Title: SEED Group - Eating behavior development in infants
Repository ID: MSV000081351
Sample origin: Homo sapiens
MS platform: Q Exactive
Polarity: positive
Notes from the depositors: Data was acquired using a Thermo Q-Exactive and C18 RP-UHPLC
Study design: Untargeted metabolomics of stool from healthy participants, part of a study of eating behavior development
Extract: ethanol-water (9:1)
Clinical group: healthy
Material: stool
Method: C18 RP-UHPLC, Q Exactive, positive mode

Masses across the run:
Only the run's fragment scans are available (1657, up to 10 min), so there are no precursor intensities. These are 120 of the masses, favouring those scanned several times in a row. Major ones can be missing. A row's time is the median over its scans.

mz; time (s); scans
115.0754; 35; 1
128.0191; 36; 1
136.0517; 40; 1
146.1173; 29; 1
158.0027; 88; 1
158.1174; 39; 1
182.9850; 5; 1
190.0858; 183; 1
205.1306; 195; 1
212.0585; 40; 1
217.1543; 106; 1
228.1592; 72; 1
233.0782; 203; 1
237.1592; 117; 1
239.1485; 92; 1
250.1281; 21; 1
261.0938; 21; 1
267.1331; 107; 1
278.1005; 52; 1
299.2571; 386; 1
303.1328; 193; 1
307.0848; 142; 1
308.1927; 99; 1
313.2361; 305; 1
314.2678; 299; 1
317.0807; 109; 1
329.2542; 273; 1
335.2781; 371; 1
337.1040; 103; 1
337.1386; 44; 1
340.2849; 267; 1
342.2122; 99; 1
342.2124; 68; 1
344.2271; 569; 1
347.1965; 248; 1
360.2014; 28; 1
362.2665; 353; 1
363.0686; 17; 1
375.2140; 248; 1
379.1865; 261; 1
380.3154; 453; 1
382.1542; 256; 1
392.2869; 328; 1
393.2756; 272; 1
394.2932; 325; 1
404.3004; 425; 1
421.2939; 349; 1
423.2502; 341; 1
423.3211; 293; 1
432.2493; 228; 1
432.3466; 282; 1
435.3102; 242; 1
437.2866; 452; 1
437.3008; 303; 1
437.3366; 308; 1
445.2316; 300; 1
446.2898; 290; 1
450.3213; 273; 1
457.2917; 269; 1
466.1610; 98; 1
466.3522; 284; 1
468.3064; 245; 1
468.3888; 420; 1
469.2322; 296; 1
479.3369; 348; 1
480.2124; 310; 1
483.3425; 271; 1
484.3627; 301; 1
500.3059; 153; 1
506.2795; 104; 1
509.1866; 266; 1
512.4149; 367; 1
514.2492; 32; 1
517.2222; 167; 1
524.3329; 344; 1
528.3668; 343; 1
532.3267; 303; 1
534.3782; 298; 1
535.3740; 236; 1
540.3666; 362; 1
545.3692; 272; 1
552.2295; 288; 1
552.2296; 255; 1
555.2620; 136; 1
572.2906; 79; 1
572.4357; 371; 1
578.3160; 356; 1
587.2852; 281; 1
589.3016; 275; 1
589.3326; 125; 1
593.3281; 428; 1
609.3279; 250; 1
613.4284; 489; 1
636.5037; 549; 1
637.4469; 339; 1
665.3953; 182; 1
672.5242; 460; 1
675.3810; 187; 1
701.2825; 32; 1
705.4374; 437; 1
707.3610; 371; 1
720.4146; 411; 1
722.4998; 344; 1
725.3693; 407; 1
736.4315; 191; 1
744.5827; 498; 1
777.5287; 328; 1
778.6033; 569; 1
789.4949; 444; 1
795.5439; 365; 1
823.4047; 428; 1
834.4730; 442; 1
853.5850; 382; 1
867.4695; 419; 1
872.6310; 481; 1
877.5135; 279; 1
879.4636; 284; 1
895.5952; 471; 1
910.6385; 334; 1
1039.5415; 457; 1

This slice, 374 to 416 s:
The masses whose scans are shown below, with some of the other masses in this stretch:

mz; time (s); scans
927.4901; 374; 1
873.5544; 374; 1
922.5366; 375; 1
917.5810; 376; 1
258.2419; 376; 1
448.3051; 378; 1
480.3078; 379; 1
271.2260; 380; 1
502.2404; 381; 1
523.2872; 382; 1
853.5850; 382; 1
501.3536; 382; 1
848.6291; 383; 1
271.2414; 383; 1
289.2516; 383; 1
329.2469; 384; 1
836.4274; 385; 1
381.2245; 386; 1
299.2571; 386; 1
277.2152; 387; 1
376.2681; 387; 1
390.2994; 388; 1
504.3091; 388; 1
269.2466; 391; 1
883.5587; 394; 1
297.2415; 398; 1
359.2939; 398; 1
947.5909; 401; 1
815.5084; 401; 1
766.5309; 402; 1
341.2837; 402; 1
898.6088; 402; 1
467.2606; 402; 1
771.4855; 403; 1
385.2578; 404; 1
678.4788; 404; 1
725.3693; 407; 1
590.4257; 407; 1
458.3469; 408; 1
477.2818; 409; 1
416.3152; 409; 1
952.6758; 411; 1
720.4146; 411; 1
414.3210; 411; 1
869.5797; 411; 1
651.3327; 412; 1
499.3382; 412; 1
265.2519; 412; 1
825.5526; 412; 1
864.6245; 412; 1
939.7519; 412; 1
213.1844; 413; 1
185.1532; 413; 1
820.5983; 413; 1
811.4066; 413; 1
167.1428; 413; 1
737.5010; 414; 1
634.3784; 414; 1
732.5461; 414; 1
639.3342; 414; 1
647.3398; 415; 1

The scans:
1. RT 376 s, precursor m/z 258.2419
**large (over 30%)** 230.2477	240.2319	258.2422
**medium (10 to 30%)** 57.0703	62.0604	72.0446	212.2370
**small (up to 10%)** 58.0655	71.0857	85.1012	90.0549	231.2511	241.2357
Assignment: Ion C15H32NO2+, likely [M+H]+ of C15H31NO2; structure open. Likely class: Carboxylic acids and derivatives.
Peaks: 57.0703 C4H9+; 62.0604 C2H8NO+ (loss of C13H24O); 71.0857 C5H11+ (loss of C10H21NO2); 72.0446 C3H6NO+ (loss of C12H26O); 212.2370 C14H30N+ (loss of CH2O2); 230.2477 C14H32NO+ (loss of CO); 240.2319 C15H30NO+ (loss of H2O); 258.2422 precursor
Ranked candidates for C15H31NO2 [M+H]+: CCCCCCCCCCCCN(C=O)CCO (in silico), p=20%; none of these, p=80%

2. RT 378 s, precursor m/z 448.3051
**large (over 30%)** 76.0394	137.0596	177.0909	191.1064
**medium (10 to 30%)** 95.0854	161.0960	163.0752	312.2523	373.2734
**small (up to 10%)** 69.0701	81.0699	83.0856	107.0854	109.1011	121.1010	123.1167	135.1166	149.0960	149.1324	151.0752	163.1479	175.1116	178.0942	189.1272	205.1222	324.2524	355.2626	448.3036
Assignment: Ion formula C26H42NO5+; adduct and structure open.
Peaks: 69.0701 C5H9+; 76.0394 C2H6NO2+; 81.0699 C6H9+; 83.0856 C6H11+; 95.0854 C7H11+; 107.0854 C8H11+; 109.1011 C8H13+; 123.1167 C9H15+; 135.1166 C10H15+; 137.0596 C8H9O2+; 149.0960 C10H13O+; 149.1324 C11H17+; 151.0752 C9H11O2+; 161.0960 C11H13O+; 163.0752 C10H11O2+; 163.1479 C12H19+; 175.1116 C12H15O+; 177.0909 C11H13O2+; 189.1272 C13H17O+; 191.1064 C12H15O2+; 205.1222 C13H17O2+; 312.2523 C18H34NO3+ (loss of C8H8O2); 355.2626 C24H35O2+ (loss of C2H7NO3); 373.2734 C24H37O3+ (loss of C2H5NO2); 448.3036 precursor

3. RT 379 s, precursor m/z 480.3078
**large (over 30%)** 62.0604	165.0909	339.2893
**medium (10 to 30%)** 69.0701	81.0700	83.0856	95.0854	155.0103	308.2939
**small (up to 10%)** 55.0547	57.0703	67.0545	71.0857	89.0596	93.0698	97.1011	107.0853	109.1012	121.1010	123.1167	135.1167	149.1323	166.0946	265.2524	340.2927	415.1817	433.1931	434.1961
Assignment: lysophosphatidylethanolamine; LPE 18:1; C23H46NO7P; [M+H]+. Double-bond position and branching are not determined.
Peaks: 55.0547 C4H7+; 57.0703 C4H9+; 62.0604 C2H8NO+; 67.0545 C5H7+; 69.0701 C5H9+; 71.0857 C5H11+; 81.0700 C6H9+; 83.0856 C6H11+; 89.0596 C4H9O2+; 93.0698 C7H9+; 95.0854 C7H11+; 97.1011 C7H13+; 107.0853 C8H11+; 109.1012 C8H13+; 123.1167 C9H15+; 135.1167 C10H15+; 155.0103 C3H8O5P+; 165.0909 C10H13O2+; 265.2524 C18H33O+; 308.2939 C20H38NO+ (loss of C3H9O6P); 339.2893 C21H39O3+ (loss of C2H8NO4P)

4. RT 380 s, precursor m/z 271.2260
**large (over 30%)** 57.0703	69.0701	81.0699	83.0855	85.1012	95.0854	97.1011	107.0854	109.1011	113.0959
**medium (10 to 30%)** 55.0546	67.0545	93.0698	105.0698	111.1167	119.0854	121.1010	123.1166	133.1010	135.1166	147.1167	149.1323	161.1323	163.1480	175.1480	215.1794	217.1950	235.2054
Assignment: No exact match. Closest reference: FA 18:1;O2 ([M+H]+ 315.2530), shifted by -44.0262 (-C2H4O). 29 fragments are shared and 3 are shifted. Ion C16H31O3+, neutral C16H30O3. The scaffold is a hypothesis.
Peaks: 55.0546 C4H7+; 57.0703 C4H9+; 67.0545 C5H7+; 69.0701 C5H9+; 81.0699 C6H9+ (loss of C10H22O3); 83.0855 C6H11+ (loss of C10H20O3); 85.1012 C6H13+ (loss of C10H18O3); 93.0698 C7H9+; 95.0854 C7H11+ (loss of C9H20O3); 97.1011 C7H13+ (loss of C9H18O3); 107.0854 C8H11+; 109.1011 C8H13+ (loss of C8H18O3); 113.0959 C7H13O+ (loss of C9H18O2); 119.0854 C9H11+; 123.1166 C9H15+ (loss of C7H16O3); 133.1010 C10H13+; 135.1166 C10H15+; 147.1167 C11H15+; 149.1323 C11H17+; 217.1950 C16H25+ (loss of 3 H2O); 235.2054 C16H27O+ (loss of 2 H2O)

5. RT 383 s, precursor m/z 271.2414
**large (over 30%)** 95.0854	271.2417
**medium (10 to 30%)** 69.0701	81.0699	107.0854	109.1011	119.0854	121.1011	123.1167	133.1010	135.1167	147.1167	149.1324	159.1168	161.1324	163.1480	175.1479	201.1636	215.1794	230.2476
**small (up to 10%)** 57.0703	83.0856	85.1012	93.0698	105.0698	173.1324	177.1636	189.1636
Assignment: Ion formula C20H31+; adduct and structure open.
Peaks: 57.0703 C4H9+; 69.0701 C5H9+; 81.0699 C6H9+ (loss of C14H22); 83.0856 C6H11+ (loss of C14H20); 85.1012 C6H13+ (loss of C14H18); 93.0698 C7H9+ (loss of C13H22); 95.0854 C7H11+ (loss of C13H20); 105.0698 C8H9+ (loss of C12H22); 107.0854 C8H11+ (loss of C12H20); 109.1011 C8H13+ (loss of C12H18); 119.0854 C9H11+ (loss of C11H20); 123.1167 C9H15+ (loss of C11H16); 133.1010 C10H13+ (loss of C10H18); 135.1167 C10H15+ (loss of C10H16); 147.1167 C11H15+ (loss of C9H16); 149.1324 C11H17+ (loss of C9H14); 159.1168 C12H15+ (loss of C8H16); 161.1324 C12H17+ (loss of C8H14); 163.1480 C12H19+ (loss of C8H12); 173.1324 C13H17+ (loss of C7H14); 175.1479 C13H19+ (loss of C7H12); 177.1636 C13H21+ (loss of C7H10); 189.1636 C14H21+ (loss of C6H10); 201.1636 C15H21+ (loss of C5H10); 215.1794 C16H23+ (loss of C4H8); 271.2417 precursor

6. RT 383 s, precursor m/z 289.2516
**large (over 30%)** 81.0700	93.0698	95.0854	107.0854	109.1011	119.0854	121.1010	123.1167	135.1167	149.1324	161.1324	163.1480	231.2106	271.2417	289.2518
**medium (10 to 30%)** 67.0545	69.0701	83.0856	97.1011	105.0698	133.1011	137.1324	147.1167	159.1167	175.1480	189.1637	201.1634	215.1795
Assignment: Ion formula C20H33O+; adduct and structure open.
Peaks: 67.0545 C5H7+; 69.0701 C5H9+; 81.0700 C6H9+; 83.0856 C6H11+; 93.0698 C7H9+ (loss of C13H24O); 95.0854 C7H11+ (loss of C13H22O); 97.1011 C7H13+ (loss of C13H20O); 105.0698 C8H9+ (loss of C12H24O); 107.0854 C8H11+ (loss of C12H22O); 109.1011 C8H13+ (loss of C12H20O); 119.0854 C9H11+ (loss of C11H22O); 123.1167 C9H15+ (loss of C11H18O); 133.1011 C10H13+ (loss of C10H20O); 135.1167 C10H15+ (loss of C10H18O); 137.1324 C10H17+ (loss of C10H16O); 147.1167 C11H15+ (loss of C9H18O); 149.1324 C11H17+ (loss of C9H16O); 159.1167 C12H15+ (loss of C8H18O); 161.1324 C12H17+ (loss of C8H16O); 163.1480 C12H19+ (loss of C8H14O); 175.1480 C13H19+ (loss of C7H14O); 189.1637 C14H21+ (loss of C6H12O); 201.1634 C15H21+ (loss of C5H12O); 215.1795 C16H23+ (loss of C4H10O); 231.2106 C17H27+ (loss of C3H6O); 271.2417 C20H31+ (loss of H2O); 289.2518 precursor

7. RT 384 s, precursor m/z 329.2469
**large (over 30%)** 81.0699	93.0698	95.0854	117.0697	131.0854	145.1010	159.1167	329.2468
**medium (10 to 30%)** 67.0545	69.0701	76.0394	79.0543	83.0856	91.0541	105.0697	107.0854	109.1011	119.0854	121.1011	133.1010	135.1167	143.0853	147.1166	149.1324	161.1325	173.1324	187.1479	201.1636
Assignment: Ion formula C22H33O2+; adduct and structure open.
Peaks: 67.0545 C5H7+; 69.0701 C5H9+; 79.0543 C6H7+; 81.0699 C6H9+; 83.0856 C6H11+; 91.0541 C7H7+; 93.0698 C7H9+; 95.0854 C7H11+; 105.0697 C8H9+; 107.0854 C8H11+; 109.1011 C8H13+; 117.0697 C9H9+; 119.0854 C9H11+; 131.0854 C10H11+ (loss of C12H22O2); 133.1010 C10H13+ (loss of C12H20O2); 135.1167 C10H15+ (loss of C12H18O2); 143.0853 C11H11+ (loss of C11H22O2); 145.1010 C11H13+ (loss of C11H20O2); 147.1166 C11H15+ (loss of C11H18O2); 149.1324 C11H17+ (loss of C11H16O2); 159.1167 C12H15+ (loss of C10H18O2); 161.1325 C12H17+ (loss of C10H16O2); 173.1324 C13H17+ (loss of C9H16O2); 187.1479 C14H19+ (loss of C8H14O2); 201.1636 C15H21+ (loss of C7H12O2); 329.2468 precursor

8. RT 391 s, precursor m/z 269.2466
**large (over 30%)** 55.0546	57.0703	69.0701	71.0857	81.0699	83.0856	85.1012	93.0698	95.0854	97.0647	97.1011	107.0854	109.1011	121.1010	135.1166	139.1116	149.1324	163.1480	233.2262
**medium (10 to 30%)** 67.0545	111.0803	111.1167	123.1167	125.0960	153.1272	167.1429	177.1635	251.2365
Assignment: Ion formula C17H33O2+; adduct and structure open. Likely class: Fatty Acyls.
Peaks: 55.0546 C4H7+; 57.0703 C4H9+; 67.0545 C5H7+; 69.0701 C5H9+; 71.0857 C5H11+ (loss of C12H22O2); 81.0699 C6H9+ (loss of C11H24O2); 83.0856 C6H11+ (loss of C11H22O2); 85.1012 C6H13+ (loss of C11H20O2); 93.0698 C7H9+; 95.0854 C7H11+ (loss of C10H22O2); 97.0647 C6H9O+ (loss of C11H24O); 97.1011 C7H13+ (loss of C10H20O2); 107.0854 C8H11+; 109.1011 C8H13+ (loss of C9H20O2); 111.0803 C7H11O+ (loss of C10H22O); 111.1167 C8H15+ (loss of C9H18O2); 123.1167 C9H15+ (loss of C8H18O2); 125.0960 C8H13O+ (loss of C9H20O); 135.1166 C10H15+; 139.1116 C9H15O+ (loss of C8H18O); 153.1272 C10H17O+ (loss of C7H16O); 167.1429 C11H19O+ (loss of C6H14O); 233.2262 C17H29+ (loss of 2 H2O); 251.2365 C17H31O+ (loss of H2O)
Ranked candidates for C17H34O3 [M+H-H2O]+: methyl 7-hydroxyhexadecanoate, CCCCCCCCCC(O)CCCCCC(=O)OC, p=7%; methyl 10-hydroxyhexadecanoate, CCCCCCC(O)CCCCCCCCC(=O)OC, p=7%; methyl 8-hydroxyhexadecanoate, CCCCCCCCC(O)CCCCCCC(=O)OC, p=6%; methyl 6-hydroxyhexadecanoate, CCCCCCCCCCC(O)CCCCC(=O)OC, p=5%; methyl 9-hydroxyhexadecanoate, CCCCCCCC(O)CCCCCCCC(=O)OC, p=3%; none of these, p=72%

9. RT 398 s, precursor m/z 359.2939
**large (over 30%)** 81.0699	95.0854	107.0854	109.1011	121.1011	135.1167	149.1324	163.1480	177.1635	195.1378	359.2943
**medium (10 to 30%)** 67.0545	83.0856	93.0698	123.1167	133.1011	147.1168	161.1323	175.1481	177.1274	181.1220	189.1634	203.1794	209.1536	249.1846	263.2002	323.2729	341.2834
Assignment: [M+H-H2O]+, C24H40O3, CC(CCC(=O)O)C1CCC2C3CCC4CC(O)CCC4(C)C3CCC12C, Lithocholic acid [level 2] A positional isomer or stereoisomer could give the same spectrum. Compound class: Lipids and lipid-like molecules / Steroids and steroid derivatives.
Peaks: 67.0545 C5H7+; 81.0699 C6H9+; 83.0856 C6H11+; 93.0698 C7H9+; 95.0854 C7H11+; 107.0854 C8H11+; 109.1011 C8H13+; 123.1167 C9H15+; 133.1011 C10H13+; 135.1167 C10H15+; 147.1168 C11H15+; 149.1324 C11H17+; 161.1323 C12H17+ (loss of C12H22O2); 163.1480 C12H19+ (loss of C12H20O2); 175.1481 C13H19+ (loss of C11H20O2); 177.1274 C12H17O+ (loss of C12H22O); 177.1635 C13H21+ (loss of C11H18O2); 181.1220 C11H17O2+ (loss of C13H22); 189.1634 C14H21+ (loss of C10H18O2); 195.1378 C12H19O2+ (loss of C12H20); 203.1794 C15H23+ (loss of C9H16O2); 209.1536 C13H21O2+ (loss of C11H18); 249.1846 C16H25O2+ (loss of C8H14); 263.2002 C17H27O2+ (loss of C7H12); 323.2729 C24H35+ (loss of 2 H2O); 341.2834 C24H37O+ (loss of H2O); 359.2943 precursor

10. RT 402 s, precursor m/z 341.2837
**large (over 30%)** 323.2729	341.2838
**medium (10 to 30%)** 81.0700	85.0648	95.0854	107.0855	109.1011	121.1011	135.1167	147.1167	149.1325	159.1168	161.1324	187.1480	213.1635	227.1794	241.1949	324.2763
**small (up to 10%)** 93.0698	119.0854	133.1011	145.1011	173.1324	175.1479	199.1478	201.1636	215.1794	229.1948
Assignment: Appears at about the same time as scan 9, and together they fit one molecule, C24H40O3, as [M+H-H2O]+ there and [M+H-2H2O]+ here. The ion is then C24H37O+.
Peaks: 81.0700 C6H9+; 85.0648 C5H9O+; 93.0698 C7H9+; 95.0854 C7H11+; 107.0855 C8H11+; 109.1011 C8H13+; 119.0854 C9H11+; 133.1011 C10H13+; 135.1167 C10H15+; 145.1011 C11H13+ (loss of C13H24O); 147.1167 C11H15+ (loss of C13H22O); 149.1325 C11H17+ (loss of C13H20O); 159.1168 C12H15+ (loss of C12H22O); 161.1324 C12H17+ (loss of C12H20O); 173.1324 C13H17+ (loss of C11H20O); 175.1479 C13H19+ (loss of C11H18O); 187.1480 C14H19+ (loss of C10H18O); 199.1478 C15H19+ (loss of C9H18O); 201.1636 C15H21+ (loss of C9H16O); 213.1635 C16H21+ (loss of C8H16O); 215.1794 C16H23+ (loss of C8H14O); 227.1794 C17H23+ (loss of C7H14O); 229.1948 C17H25+ (loss of C7H12O); 241.1949 C18H25+ (loss of C6H12O); 323.2729 C24H35+ (loss of H2O); 341.2838 precursor

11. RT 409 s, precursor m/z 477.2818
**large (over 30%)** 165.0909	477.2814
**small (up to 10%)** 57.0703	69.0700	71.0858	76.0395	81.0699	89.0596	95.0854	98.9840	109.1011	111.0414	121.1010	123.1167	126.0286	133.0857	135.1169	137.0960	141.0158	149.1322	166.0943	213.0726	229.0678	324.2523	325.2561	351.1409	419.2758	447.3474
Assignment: Best ion formula, uncertain: C25H42NaO7+. This scan alone may not settle the call.
Peaks: 57.0703 C4H9+; 81.0699 C6H9+; 95.0854 C7H11+; 109.1011 C8H13+; 165.0909 C10H13O2+; 351.1409 C16H24NaO7+ (loss of C9H18); 419.2758 C23H40NaO5+ (loss of C2H2O2); 477.2814 precursor

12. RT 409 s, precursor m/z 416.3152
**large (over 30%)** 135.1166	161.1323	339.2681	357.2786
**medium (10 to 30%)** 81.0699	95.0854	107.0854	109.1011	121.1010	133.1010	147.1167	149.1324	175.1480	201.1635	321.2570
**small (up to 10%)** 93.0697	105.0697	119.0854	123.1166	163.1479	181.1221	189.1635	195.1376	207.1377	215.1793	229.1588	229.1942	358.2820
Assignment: Ion formula C26H42NO3+; adduct and structure open. Likely class: Steroids and steroid derivatives.
Peaks: 81.0699 C6H9+; 93.0697 C7H9+; 95.0854 C7H11+; 105.0697 C8H9+; 107.0854 C8H11+; 109.1011 C8H13+; 119.0854 C9H11+; 123.1166 C9H15+; 133.1010 C10H13+; 135.1166 C10H15+; 147.1167 C11H15+; 149.1324 C11H17+; 161.1323 C12H17+; 163.1479 C12H19+; 175.1480 C13H19+; 181.1221 C11H17O2+; 189.1635 C14H21+; 195.1376 C12H19O2+; 201.1635 C15H21+; 207.1377 C13H19O2+; 215.1793 C16H23+; 229.1588 C16H21O+ (loss of C10H21NO2); 229.1942 C17H25+ (loss of C9H17NO3); 321.2570 C24H33+; 339.2681 C24H35O+ (loss of C2H7NO2); 357.2786 C24H37O2+ (loss of C2H5NO)

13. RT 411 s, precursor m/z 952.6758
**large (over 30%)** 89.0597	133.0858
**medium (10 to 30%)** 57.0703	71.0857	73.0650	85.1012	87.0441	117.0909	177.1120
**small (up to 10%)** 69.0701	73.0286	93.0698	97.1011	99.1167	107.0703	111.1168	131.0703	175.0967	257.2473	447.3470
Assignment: [M+NH4]+ of C46H94O18; a weak lead is CCCCCCCCCCCCOCCOCCOCCOCCOCCOCCOCCOCCOCCOCCOCCOCCOCCOCCOCCOCCOCCO or something close to it.
Peaks: 57.0703 C4H9+; 71.0857 C5H11+; 73.0650 C4H9O+; 85.1012 C6H13+; 87.0441 C4H7O2+; 89.0597 C4H9O2+; 117.0909 C6H13O2+; 133.0858 C6H13O3+; 177.1120 C8H17O4+; 447.3470 C28H47O4+

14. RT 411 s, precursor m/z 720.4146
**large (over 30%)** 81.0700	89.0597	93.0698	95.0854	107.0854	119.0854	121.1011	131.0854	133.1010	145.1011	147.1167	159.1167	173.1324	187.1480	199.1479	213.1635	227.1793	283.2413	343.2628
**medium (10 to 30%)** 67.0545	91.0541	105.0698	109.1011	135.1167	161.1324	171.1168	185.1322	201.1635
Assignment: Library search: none. Tentative formulas, best first: C35H62NO14+, score 0.54. The first would be C35H58O14 as [M+NH4]+. Under C35H62NO14+: assigned product ions: 343.2628 C23H35O2+, 283.2413 C21H31+, 227.1793 C17H23+, 213.1635 C16H21+, 201.1635 C15H21+, 199.1479 C15H19+, 187.1480 C14H19+, 185.1322 C14H17+, 173.1324 C13H17+, 171.1168 C13H15+, 161.1324 C12H17+, 159.1167 C12H15+, 147.1167 C11H15+, 145.1011 C11H13+, 135.1167 C10H15+, 133.1010 C10H13+, 131.0854 C10H11+, 119.0854 C9H11+, 109.1011 C8H13+, 107.0854 C8H11+, 105.0698 C8H9+, 95.0854 C7H11+, 93.0698 C7H9+, 91.0541 C7H7+, 89.0597 C4H9O2+, 81.0700 C6H9+, 67.0545 C5H7+.

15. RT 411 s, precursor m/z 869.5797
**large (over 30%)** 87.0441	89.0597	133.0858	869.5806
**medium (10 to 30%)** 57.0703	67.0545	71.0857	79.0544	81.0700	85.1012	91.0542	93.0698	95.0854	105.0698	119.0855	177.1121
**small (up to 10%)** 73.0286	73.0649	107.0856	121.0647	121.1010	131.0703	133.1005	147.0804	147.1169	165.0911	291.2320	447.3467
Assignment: Best ion formula, uncertain: C44H85O16+. Another ion of the same compound would help confirm this.
Peaks: 57.0703 C4H9+; 67.0545 C5H7+; 71.0857 C5H11+; 73.0286 C3H5O2+; 73.0649 C4H9O+; 79.0544 C6H7+; 81.0700 C6H9+; 85.1012 C6H13+; 87.0441 C4H7O2+; 89.0597 C4H9O2+; 91.0542 C7H7+; 93.0698 C7H9+; 95.0854 C7H11+; 105.0698 C8H9+; 107.0856 C8H11+; 119.0855 C9H11+; 121.0647 C8H9O+; 131.0703 C6H11O3+; 133.0858 C6H13O3+; 133.1005 C10H13+; 147.0804 C10H11O+; 147.1169 C11H15+; 165.0911 C10H13O2+; 177.1121 C8H17O4+; 291.2320 C19H31O2+; 447.3467 C28H47O4+; 869.5806 precursor

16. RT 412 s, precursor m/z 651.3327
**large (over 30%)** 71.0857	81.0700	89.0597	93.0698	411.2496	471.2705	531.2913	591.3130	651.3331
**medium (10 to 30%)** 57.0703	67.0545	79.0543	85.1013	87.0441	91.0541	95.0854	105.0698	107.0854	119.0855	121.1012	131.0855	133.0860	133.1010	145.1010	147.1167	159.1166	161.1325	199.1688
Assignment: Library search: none. Tentative formulas, best first: C29H51N2O14+, score 0.39. Neutral losses: C2H4O2 to 591.3130, C6H12O6 to 471.2705. Small ions: 161.1325 C12H17+, 159.1166 C12H15+, 147.1167 C11H15+, 145.1010 C11H13+, 133.1010 C10H13+, 133.0860 C6H13O3+, 131.0855 C10H11+, 119.0855 C9H11+, 107.0854 C8H11+, 105.0698 C8H9+, 95.0854 C7H11+, 93.0698 C7H9+, 91.0541 C7H7+, 89.0597 C4H9O2+, 87.0441 C4H7O2+, 85.1013 C6H13+, 81.0700 C6H9+, 79.0543 C6H7+, 71.0857 C5H11+, 67.0545 C5H7+, 57.0703 C4H9+.

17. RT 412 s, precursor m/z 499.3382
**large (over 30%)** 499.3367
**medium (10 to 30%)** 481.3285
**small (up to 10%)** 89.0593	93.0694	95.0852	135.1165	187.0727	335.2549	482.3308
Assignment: Ion C29H48NaO5+, likely [M+Na]+ of C29H48O5; structure open. Likely class: Prenol lipids.
Peaks: 95.0852 C7H11+; 187.0727 C10H12NaO2+; 335.2549 C19H36NaO3+ (loss of C10H12O2); 481.3285 C29H46NaO4+ (loss of H2O); 499.3367 precursor
Ranked candidates for C29H48O5 [M+Na]+: CC1=C(C)C(=O)C(CCC(C)(O)CCCC(C)CCCC(C)CCCC(C)C(=O)O)=C(C)C1=O, p=21%; Cc1c(C)c2c(c(C)c1O)CCC(C)(CCCC(C)CCCC(C)(O)CCCC(C)C(=O)O)O2 (in silico), p=9%; none of these, p=70%

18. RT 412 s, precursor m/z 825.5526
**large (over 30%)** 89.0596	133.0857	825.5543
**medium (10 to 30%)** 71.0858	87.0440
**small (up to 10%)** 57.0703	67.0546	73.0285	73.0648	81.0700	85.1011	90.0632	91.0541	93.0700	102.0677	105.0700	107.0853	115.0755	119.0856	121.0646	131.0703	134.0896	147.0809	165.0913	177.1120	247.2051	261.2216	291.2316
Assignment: Ion C40H82NaO15+, likely [M+Na]+ of C40H82O15; structure open. Another ion of the same compound would help confirm this.
Peaks: 57.0703 C4H9+; 67.0546 C5H7+; 71.0858 C5H11+; 73.0285 C3H5O2+; 73.0648 C4H9O+; 81.0700 C6H9+; 85.1011 C6H13+; 87.0440 C4H7O2+; 89.0596 C4H9O2+; 91.0541 C7H7+; 93.0700 C7H9+; 105.0700 C8H9+; 107.0853 C8H11+; 115.0755 C6H11O2+; 119.0856 C9H11+; 121.0646 C8H9O+; 131.0703 C6H11O3+; 133.0857 C6H13O3+; 147.0809 C10H11O+; 165.0913 C10H13O2+; 177.1120 C8H17O4+; 247.2051 C17H27O+; 261.2216 C18H29O+; 291.2316 C19H31O2+; 825.5543 precursor

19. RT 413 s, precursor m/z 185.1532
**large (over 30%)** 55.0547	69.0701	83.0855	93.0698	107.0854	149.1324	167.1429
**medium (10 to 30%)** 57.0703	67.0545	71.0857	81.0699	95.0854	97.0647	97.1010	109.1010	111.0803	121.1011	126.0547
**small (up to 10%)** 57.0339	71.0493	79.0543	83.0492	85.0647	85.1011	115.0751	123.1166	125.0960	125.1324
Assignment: [M+H]+ of C11H20O2; probably delta-Undecalactone, CCCCCCC1CCCC(=O)O1 or a near isomer.
Peaks: 55.0547 C4H7+ (loss of C7H14O2); 57.0339 C3H5O+ (loss of C8H16O); 57.0703 C4H9+ (loss of C7H12O2); 67.0545 C5H7+ (loss of C6H14O2); 69.0701 C5H9+ (loss of C6H12O2); 71.0493 C4H7O+ (loss of C7H14O); 71.0857 C5H11+ (loss of C6H10O2); 79.0543 C6H7+; 81.0699 C6H9+ (loss of C5H12O2); 83.0492 C5H7O+ (loss of C6H14O); 83.0855 C6H11+ (loss of C5H10O2); 85.0647 C5H9O+ (loss of C6H12O); 85.1011 C6H13+ (loss of C5H8O2); 93.0698 C7H9+; 95.0854 C7H11+ (loss of C4H10O2); 97.0647 C6H9O+ (loss of C5H12O); 97.1010 C7H13+ (loss of C4H8O2); 107.0854 C8H11+; 109.1010 C8H13+ (loss of C3H8O2); 111.0803 C7H11O+ (loss of C4H10O); 115.0751 C6H11O2+ (loss of C5H10); 123.1166 C9H15+ (loss of C2H6O2); 125.0960 C8H13O+ (loss of C3H8O); 125.1324 C9H17+ (loss of C2H4O2); 149.1324 C11H17+ (loss of 2 H2O); 167.1429 C11H19O+ (loss of H2O)
Ranked candidates: delta-Undecalactone, CCCCCCC1CCCC(=O)O1 as [M+H]+, p=31%; 11-hydroxyundecanoic acid, O=C(O)CCCCCCCCCCO as [M+H-H2O]+, p=6%; CCCCCCC1(C)CCC(=O)O1 as [M+H]+, p=4%; none of these, p=59%

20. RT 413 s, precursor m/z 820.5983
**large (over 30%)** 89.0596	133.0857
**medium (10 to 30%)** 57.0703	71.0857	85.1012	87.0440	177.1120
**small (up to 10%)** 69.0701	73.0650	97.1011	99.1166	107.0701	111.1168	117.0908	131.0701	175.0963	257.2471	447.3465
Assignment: Comes out with scan 18, and the two masses fit one molecule, C40H82O15, as [M+Na]+ there and [M+NH4]+ here. That would make the ion C40H86NO15+.
Peaks: 57.0703 C4H9+; 71.0857 C5H11+; 73.0650 C4H9O+; 85.1012 C6H13+; 87.0440 C4H7O2+; 89.0596 C4H9O2+; 117.0908 C6H13O2+; 133.0857 C6H13O3+; 177.1120 C8H17O4+
Ranked candidates for C40H82O15 [M+NH4]+: CCCCCCCCCCCCOCCOCCOCCOCCOCCOCCOCCOCCOCCOCCOCCOCCOCCOCCO, p=42%; none of these, p=58%

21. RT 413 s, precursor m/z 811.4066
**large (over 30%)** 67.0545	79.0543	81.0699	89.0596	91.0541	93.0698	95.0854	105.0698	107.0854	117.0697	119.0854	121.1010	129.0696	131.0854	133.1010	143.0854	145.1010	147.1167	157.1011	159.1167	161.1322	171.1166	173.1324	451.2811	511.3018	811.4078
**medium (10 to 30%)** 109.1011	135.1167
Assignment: Ion C39H64NaO16+, likely [M+Na]+ of C39H64O16; structure open. Another ion of the same compound would help confirm this.
Peaks: 67.0545 C5H7+; 79.0543 C6H7+; 81.0699 C6H9+; 89.0596 C4H9O2+; 91.0541 C7H7+; 93.0698 C7H9+; 95.0854 C7H11+; 105.0698 C8H9+; 107.0854 C8H11+; 109.1011 C8H13+; 117.0697 C9H9+; 119.0854 C9H11+; 129.0696 C10H9+; 131.0854 C10H11+; 133.1010 C10H13+; 135.1167 C10H15+; 143.0854 C11H11+; 145.1010 C11H13+; 147.1167 C11H15+; 157.1011 C12H13+; 159.1167 C12H15+; 161.1322 C12H17+; 171.1166 C13H15+; 173.1324 C13H17+; 451.2811 C27H40NaO4+; 511.3018 C29H44NaO6+; 811.4078 precursor

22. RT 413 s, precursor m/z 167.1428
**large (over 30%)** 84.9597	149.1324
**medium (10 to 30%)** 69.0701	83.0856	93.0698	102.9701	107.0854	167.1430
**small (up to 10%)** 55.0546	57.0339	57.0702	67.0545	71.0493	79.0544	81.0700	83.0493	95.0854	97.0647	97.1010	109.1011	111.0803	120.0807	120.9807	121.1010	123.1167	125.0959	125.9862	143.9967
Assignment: Elutes with scan 19, and together they fit one molecule, C11H20O2, as [M+H]+ there and [M+H-H2O]+ here. The ion is then C11H19O+.

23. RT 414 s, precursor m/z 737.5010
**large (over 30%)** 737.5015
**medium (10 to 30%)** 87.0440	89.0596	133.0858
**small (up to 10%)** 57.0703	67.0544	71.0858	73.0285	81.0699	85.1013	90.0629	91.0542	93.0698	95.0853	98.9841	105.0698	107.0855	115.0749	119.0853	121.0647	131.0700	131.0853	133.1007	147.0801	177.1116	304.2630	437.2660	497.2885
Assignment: Ion C36H74NaO13+, likely [M+Na]+ of C36H74O13; structure open. Another ion of the same compound would help confirm this.
Peaks: 57.0703 C4H9+; 67.0544 C5H7+; 71.0858 C5H11+; 73.0285 C3H5O2+; 81.0699 C6H9+; 85.1013 C6H13+; 87.0440 C4H7O2+; 89.0596 C4H9O2+; 91.0542 C7H7+; 93.0698 C7H9+; 95.0853 C7H11+; 105.0698 C8H9+; 107.0855 C8H11+; 115.0749 C6H11O2+; 119.0853 C9H11+; 121.0647 C8H9O+; 131.0700 C6H11O3+; 131.0853 C10H11+; 133.0858 C6H13O3+; 133.1007 C10H13+; 147.0801 C10H11O+; 177.1116 C8H17O4+; 737.5015 precursor

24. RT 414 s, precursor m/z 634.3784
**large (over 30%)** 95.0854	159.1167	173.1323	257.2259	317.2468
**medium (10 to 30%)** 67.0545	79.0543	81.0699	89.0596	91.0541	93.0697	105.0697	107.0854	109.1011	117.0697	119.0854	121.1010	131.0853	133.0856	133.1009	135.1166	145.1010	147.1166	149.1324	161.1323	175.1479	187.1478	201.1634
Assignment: Best ion formula, uncertain: C31H56NO12+. This spectrum alone may not be enough to confirm it.
Peaks: 67.0545 C5H7+; 79.0543 C6H7+; 81.0699 C6H9+; 89.0596 C4H9O2+; 91.0541 C7H7+; 93.0697 C7H9+; 95.0854 C7H11+; 105.0697 C8H9+; 107.0854 C8H11+; 109.1011 C8H13+; 117.0697 C9H9+; 119.0854 C9H11+; 131.0853 C10H11+; 133.0856 C6H13O3+; 133.1009 C10H13+; 135.1166 C10H15+; 145.1010 C11H13+; 147.1166 C11H15+; 149.1324 C11H17+; 159.1167 C12H15+; 161.1323 C12H17+; 173.1323 C13H17+; 175.1479 C13H19+; 187.1478 C14H19+; 201.1634 C15H21+; 257.2259 C19H29+; 317.2468 C21H33O2+

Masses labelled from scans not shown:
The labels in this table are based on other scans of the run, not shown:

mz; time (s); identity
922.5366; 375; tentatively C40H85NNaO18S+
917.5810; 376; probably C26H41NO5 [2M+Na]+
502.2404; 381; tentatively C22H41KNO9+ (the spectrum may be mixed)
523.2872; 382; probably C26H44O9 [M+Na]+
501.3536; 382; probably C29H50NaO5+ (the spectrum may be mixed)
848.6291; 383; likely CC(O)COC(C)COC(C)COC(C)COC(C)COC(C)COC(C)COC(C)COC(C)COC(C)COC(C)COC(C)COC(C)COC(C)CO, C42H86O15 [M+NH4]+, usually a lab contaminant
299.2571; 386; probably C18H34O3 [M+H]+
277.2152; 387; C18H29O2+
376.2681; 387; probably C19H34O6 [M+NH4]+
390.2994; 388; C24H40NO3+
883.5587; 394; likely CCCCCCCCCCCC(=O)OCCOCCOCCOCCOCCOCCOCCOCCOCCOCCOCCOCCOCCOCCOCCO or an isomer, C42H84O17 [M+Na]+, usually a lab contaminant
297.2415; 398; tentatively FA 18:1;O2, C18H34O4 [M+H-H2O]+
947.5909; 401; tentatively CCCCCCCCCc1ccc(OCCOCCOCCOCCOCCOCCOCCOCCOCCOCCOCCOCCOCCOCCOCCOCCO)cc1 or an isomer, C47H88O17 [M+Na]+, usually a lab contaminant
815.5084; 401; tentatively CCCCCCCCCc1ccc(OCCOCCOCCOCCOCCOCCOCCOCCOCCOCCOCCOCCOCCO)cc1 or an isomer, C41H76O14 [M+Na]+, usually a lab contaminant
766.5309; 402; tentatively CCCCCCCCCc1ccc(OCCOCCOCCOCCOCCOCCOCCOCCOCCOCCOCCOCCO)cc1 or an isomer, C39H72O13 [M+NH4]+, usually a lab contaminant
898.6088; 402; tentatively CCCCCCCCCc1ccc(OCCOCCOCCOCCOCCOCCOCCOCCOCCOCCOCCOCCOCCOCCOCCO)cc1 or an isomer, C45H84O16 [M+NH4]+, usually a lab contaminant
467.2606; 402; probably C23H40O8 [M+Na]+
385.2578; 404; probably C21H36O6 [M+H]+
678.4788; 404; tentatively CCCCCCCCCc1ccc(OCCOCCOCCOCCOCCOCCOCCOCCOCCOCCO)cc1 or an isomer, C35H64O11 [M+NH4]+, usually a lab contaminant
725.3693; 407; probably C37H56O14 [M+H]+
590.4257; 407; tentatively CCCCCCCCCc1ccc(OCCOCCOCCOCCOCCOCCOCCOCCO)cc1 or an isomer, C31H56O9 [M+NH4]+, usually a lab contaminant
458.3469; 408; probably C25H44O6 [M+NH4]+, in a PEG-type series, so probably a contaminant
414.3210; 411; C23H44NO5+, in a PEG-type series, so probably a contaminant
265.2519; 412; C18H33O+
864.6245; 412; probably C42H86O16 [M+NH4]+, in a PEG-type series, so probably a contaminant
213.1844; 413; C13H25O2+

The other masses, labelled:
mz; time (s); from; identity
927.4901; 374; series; likely an ethoxylated polymer, one of a series 44.026 Da apart in neutral mass
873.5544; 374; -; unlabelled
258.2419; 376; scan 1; probably C15H31NO2 [M+H]+
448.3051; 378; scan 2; C26H42NO5+
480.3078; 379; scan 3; LPE 18:1, C23H46NO7P [M+H]+
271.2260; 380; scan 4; probably C16H30O3 [M+H]+
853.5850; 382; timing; probably [M+Na]+ of the molecule that gives 848.6291 (C42H86O15), usually a lab contaminant
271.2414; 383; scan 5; C20H31+
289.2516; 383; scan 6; C20H33O+
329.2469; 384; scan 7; C22H33O2+
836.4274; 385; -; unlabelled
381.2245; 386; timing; probably [M+Na]+ of the molecule that gives 376.2681 (C19H34O6)
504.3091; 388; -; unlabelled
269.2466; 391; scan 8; C17H33O2+
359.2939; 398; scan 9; putatively Lithocholic acid, C24H40O3 [M+H-H2O]+
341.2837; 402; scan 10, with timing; probably [M+H-2H2O]+ of the molecule that gives 359.2939 (putatively Lithocholic acid)
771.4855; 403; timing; probably [M+Na]+ of the molecule that gives 766.5309 (C39H72O13), usually a lab contaminant
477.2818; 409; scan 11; tentatively C25H42NaO7+
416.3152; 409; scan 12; C26H42NO3+
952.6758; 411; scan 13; tentatively CCCCCCCCCCCCOCCOCCOCCOCCOCCOCCOCCOCCOCCOCCOCCOCCOCCOCCOCCOCCOCCO or an isomer, C46H94O18 [M+NH4]+, usually a lab contaminant
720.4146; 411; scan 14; unlabelled
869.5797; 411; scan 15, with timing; tentatively C44H85O16+, though it may just be [M+Na]+ of the molecule that gives 864.6245 (C42H86O16)
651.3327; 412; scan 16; unlabelled
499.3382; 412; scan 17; probably C29H48O5 [M+Na]+
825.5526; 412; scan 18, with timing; probably [M+Na]+ of the molecule that gives 820.5983 (C40H82O15), in a PEG-type series, so probably a contaminant
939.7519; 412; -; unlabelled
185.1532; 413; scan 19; likely delta-Undecalactone or an isomer, C11H20O2 [M+H]+
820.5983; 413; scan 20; probably C40H82O15 [M+NH4]+, in a PEG-type series, so probably a contaminant
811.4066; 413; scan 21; probably C39H64O16 [M+Na]+
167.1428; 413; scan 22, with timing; probably [M+H-H2O]+ of the molecule that gives 185.1532 (likely delta-Undecalactone or an isomer)
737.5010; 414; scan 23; probably C36H74O13 [M+Na]+
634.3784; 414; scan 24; tentatively C31H56NO12+
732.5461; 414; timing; probably [M+NH4]+ of the molecule that gives 737.5010 (C36H74O13)
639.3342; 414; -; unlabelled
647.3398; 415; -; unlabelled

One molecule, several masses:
- At 383 s, 2 masses probably come from one molecule, likely CC(O)COC(C)COC(C)COC(C)COC(C)COC(C)COC(C)COC(C)COC(C)COC(C)COC(C)COC(C)COC(C)COC(C)CO (C42H86O15), usually a lab contaminant: 848.6291 [M+NH4]+ and 853.5850 [M+Na]+.
- At 387 s, 2 masses probably come from one molecule, C19H34O6: 376.2681 [M+NH4]+ and 381.2245 [M+Na]+.
- At 398 s, 2 masses probably come from one molecule, putatively Lithocholic acid (C24H40O3): 359.2939 [M+H-H2O]+ and 341.2837 [M+H-2H2O]+.
- At 402 s, 2 masses probably come from one molecule, tentatively CCCCCCCCCc1ccc(OCCOCCOCCOCCOCCOCCOCCOCCOCCOCCOCCOCCO)cc1 or an isomer (C39H72O13), usually a lab contaminant: 766.5309 [M+NH4]+ and 771.4855 [M+Na]+.
- At 413 s, 2 masses probably come from one molecule, likely delta-Undecalactone or an isomer (C11H20O2): 185.1532 [M+H]+ and 167.1428 [M+H-H2O]+.
- At 413 s, 2 masses probably come from one molecule, C40H82O15, in a PEG-type series, so probably a contaminant: 820.5983 [M+NH4]+ and 825.5526 [M+Na]+.
- At 414 s, 2 masses probably come from one molecule, C36H74O13: 737.5010 [M+Na]+ and 732.5461 [M+NH4]+.